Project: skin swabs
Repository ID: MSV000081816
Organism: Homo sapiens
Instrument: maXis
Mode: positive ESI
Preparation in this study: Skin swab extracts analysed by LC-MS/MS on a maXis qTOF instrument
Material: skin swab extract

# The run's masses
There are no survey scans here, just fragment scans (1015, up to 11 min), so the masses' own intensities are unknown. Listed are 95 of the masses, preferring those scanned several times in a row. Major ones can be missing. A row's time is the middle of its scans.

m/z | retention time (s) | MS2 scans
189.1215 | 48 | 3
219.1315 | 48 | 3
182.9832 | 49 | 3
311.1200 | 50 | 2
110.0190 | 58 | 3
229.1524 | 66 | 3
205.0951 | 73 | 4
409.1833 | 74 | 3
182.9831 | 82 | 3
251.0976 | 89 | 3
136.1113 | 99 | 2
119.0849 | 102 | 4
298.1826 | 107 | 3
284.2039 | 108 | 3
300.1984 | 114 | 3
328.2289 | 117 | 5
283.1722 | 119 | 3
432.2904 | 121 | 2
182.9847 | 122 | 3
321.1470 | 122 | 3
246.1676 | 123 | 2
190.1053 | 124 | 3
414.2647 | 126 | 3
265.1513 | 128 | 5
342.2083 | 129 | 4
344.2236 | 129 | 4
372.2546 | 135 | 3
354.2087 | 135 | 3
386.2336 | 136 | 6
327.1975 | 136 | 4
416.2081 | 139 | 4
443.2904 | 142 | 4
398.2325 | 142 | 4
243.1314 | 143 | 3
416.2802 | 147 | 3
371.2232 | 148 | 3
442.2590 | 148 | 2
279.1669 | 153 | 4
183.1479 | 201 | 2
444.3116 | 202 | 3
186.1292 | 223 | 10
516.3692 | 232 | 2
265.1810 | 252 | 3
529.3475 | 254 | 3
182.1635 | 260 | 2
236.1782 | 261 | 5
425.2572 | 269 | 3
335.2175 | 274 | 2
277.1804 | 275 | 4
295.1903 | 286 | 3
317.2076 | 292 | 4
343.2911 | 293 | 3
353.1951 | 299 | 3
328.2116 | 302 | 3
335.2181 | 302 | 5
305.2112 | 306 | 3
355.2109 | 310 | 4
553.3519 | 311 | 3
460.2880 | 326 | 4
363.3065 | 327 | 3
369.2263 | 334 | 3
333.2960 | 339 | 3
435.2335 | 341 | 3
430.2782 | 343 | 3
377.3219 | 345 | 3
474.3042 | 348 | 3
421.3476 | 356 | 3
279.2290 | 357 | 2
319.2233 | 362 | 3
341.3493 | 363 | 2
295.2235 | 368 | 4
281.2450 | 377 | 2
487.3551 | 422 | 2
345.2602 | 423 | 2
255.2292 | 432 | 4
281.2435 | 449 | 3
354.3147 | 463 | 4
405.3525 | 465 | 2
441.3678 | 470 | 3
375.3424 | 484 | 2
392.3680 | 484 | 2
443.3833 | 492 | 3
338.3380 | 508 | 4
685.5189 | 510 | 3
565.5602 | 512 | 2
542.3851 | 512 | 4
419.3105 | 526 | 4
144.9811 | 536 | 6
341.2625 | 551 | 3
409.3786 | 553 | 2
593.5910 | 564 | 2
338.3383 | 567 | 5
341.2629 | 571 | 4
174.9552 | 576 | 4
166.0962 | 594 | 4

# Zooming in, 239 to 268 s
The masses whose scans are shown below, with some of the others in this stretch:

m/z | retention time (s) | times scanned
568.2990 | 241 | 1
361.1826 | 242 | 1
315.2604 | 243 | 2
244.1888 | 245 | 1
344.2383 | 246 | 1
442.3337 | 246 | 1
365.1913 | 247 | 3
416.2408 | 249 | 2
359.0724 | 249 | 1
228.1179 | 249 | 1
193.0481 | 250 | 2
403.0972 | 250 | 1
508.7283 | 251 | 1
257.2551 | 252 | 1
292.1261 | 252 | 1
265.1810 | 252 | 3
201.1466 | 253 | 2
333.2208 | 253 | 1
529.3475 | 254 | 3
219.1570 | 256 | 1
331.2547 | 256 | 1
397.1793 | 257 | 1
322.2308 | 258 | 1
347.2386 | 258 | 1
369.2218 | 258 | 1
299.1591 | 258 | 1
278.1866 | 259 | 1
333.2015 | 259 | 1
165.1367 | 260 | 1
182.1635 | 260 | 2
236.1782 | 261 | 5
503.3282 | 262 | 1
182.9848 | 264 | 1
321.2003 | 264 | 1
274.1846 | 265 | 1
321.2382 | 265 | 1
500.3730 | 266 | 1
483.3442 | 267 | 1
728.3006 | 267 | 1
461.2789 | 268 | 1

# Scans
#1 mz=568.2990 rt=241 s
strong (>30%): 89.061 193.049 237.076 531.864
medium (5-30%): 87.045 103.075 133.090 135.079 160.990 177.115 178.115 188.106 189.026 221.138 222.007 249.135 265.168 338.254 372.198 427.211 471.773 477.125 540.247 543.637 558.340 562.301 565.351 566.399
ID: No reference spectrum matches. No formula scored well. Low-mass fragments fit 89.061 C4H9O2+, 87.045 C4H7O2+. Possible markers: 89.061 (polyethylene glycol unit).

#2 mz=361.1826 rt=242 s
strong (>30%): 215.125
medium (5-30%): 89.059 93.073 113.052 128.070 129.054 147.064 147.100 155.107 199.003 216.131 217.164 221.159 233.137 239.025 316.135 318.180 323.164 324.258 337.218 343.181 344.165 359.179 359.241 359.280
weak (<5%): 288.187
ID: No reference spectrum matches. No formula scored well. Neutral losses: C6H10O4 to 215.125. Low-mass fragments fit 89.059 C4H9O2+.

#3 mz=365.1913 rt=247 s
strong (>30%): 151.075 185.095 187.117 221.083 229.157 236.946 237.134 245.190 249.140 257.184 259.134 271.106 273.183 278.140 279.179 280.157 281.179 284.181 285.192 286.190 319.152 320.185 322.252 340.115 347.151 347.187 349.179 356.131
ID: Tentative composition C20H29O6+. A better scan would help confirm this. Much of the strong signal is not assigned to this ion.

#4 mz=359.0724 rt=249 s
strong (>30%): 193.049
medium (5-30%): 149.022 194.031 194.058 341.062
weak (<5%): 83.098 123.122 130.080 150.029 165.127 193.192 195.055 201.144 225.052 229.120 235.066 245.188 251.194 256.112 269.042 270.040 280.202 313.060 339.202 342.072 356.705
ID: Tentative composition C18H15O8+.
Peaks: 341.062 = C18H13O7+ loss of H2O; 193.049 = C10H9O4+ loss of C8H6O4; 149.022 = C8H5O3+

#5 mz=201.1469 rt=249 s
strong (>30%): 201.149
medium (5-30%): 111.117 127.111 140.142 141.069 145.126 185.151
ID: Ion formula C11H21O3+; adduct and structure open. A better scan would help confirm this.

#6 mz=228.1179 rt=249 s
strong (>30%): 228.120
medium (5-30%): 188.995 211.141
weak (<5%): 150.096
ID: Tentative composition C9H19NNaO4+. This ion alone may not settle the call.

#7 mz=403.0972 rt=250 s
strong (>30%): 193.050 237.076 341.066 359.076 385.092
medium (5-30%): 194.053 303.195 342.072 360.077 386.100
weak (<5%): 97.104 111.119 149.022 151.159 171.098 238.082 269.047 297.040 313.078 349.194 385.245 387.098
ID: Ion C20H19O9+, likely [M+H]+ of C20H18O9; structure open. A better scan would help confirm this.
Chance of each structure for C20H18O9 [M+H]+: O=C(O)c1ccc(C(=O)OCCOC(=O)c2ccc(C(=O)OCCO)cc2)cc1 (0.45); O=C(O)c1ccc(C(=O)OCCOCCOC(=O)c2ccc(C(=O)O)cc2)cc1 (0.03); something else (0.52)
Peaks: 385.092 = C20H17O8+ loss of H2O; 359.076 = C18H15O8+ loss of C2H4O; 341.066 = C18H13O7+ loss of C2H6O2; 297.040 = C16H9O6+ loss of C4H10O3; 237.076 = C12H13O5+ loss of C8H6O4; 193.050 = C10H9O4+; 149.022 = C8H5O3+

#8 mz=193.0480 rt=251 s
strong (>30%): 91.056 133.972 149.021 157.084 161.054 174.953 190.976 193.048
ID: Tentative composition C10H9O4+. A better scan would help confirm this. Much of the strong signal is not assigned to this ion.

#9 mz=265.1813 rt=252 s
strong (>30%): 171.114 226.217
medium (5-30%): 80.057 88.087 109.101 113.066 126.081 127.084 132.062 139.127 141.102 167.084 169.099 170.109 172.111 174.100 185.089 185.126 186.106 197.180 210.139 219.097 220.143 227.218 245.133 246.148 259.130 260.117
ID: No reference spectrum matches. No formula scored well. Low-mass fragments fit 88.087 C3H10N3+.

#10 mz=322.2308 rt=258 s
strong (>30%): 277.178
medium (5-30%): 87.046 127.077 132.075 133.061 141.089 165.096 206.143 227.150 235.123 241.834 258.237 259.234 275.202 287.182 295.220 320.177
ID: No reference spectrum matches. No formula scored well. Neutral losses: HCN to 295.220.

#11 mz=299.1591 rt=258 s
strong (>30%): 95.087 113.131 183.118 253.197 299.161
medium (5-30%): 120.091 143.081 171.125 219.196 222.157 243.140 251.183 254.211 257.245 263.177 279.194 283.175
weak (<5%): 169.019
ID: Tentative composition C17H24NaO3+. This ion alone may not settle the call.

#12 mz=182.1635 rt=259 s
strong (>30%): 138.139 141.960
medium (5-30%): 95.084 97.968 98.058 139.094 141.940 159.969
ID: Tentative composition C10H20N3+. This ion alone may not settle the call. Much of the strong signal is not assigned to this ion.

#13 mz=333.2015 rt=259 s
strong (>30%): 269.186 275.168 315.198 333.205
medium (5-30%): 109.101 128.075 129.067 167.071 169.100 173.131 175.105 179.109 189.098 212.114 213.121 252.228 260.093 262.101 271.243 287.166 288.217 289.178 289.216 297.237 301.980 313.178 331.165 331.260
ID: Ion formula C20H29O4+; adduct and structure open. A better scan would help confirm this. Much of the strong signal is not assigned to this ion.

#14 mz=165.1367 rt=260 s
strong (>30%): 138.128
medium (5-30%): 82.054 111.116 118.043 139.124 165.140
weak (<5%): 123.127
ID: Tentative composition C10H17N2+. A better scan would help confirm this.
Peaks: 165.140 = precursor; 139.124 = C8H15N2+ loss of C2H2; 138.128 = C9H16N+ loss of HCN; 111.116 = C8H15+ loss of C2H2N2

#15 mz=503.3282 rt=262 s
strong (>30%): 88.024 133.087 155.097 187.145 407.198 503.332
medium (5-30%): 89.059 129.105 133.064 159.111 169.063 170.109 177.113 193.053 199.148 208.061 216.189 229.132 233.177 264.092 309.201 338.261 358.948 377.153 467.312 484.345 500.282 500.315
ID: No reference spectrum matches. No formula scored well. Low-mass fragments fit 89.059 C4H9O2+. Possible markers: 89.059 (polyethylene glycol unit).

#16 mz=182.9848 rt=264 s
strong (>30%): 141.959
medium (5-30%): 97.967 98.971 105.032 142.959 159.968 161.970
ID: Reads as inorganic or metal-containing ion. A better scan would help confirm this.

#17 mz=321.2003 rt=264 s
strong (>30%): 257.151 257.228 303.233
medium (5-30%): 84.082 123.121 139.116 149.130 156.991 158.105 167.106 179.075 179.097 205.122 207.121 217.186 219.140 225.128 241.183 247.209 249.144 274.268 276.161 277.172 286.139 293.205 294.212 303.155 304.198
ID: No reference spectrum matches. No formula scored well. Neutral losses: CO to 293.205. Low-mass fragments fit 84.082 C5H10N+. Possible markers: 84.082 (lysine or pipecolate immonium).

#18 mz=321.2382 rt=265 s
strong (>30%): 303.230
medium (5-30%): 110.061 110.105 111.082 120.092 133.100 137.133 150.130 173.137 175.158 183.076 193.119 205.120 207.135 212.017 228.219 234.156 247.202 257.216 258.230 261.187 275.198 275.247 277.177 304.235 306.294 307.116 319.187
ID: Tentative composition C20H33O3+. A better scan would help confirm this.
Peaks: 303.230 = C20H31O2+ loss of H2O; 277.177 = C17H25O3+ loss of C3H8; 275.198 = C18H27O2+ loss of C2H6O; 261.187 = C17H25O2+ loss of C3H8O; 205.120 = C13H17O2+ loss of C7H16O; 137.133 = C10H17+ loss of C10H16O3; 133.100 = C10H13+ loss of C10H20O3; 111.082 = C7H11O+

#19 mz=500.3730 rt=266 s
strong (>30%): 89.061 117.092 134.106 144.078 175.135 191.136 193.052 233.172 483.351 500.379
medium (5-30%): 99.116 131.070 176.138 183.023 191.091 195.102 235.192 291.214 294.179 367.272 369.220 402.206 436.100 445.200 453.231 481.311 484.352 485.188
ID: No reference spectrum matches. No formula scored well. Low-mass fragments fit 117.092 C6H13O2+, 99.116 C7H15+, 89.061 C4H9O2+. Possible markers: 89.061 (polyethylene glycol unit).

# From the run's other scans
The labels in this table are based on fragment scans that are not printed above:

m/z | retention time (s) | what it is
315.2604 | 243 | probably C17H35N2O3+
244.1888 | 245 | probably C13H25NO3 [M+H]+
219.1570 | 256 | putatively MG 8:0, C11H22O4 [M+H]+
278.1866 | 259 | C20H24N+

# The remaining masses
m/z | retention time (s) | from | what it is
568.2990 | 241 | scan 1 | unlabelled
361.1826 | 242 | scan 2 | unlabelled
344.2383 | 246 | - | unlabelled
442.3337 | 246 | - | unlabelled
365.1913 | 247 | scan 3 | tentatively C20H29O6+ (the spectrum may be mixed)
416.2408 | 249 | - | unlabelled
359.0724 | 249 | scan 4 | tentatively C18H15O8+
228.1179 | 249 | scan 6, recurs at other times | tentatively C9H19NNaO4+ (perhaps background, or a peak's tail)
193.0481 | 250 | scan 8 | tentatively C10H9O4+ (the spectrum may be mixed)
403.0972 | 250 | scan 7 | probably C20H18O9 [M+H]+
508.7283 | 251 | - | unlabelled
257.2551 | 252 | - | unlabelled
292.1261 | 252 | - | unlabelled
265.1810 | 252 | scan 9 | unlabelled
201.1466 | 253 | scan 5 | probably C11H21O3+
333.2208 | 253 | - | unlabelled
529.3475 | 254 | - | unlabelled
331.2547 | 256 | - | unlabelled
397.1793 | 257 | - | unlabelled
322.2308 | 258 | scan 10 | unlabelled
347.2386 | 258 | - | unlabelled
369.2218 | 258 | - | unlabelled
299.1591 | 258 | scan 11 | tentatively C17H24NaO3+
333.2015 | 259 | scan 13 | probably C20H29O4+ (the spectrum may be mixed)
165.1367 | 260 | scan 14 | tentatively C10H17N2+
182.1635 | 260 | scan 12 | tentatively C10H20N3+ (the spectrum may be mixed)
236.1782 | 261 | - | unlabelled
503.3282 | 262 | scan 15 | unlabelled
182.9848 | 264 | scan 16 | probably an inorganic or metal-containing ion
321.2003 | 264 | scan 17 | unlabelled
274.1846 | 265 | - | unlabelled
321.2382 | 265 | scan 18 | tentatively C20H33O3+
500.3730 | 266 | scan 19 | unlabelled
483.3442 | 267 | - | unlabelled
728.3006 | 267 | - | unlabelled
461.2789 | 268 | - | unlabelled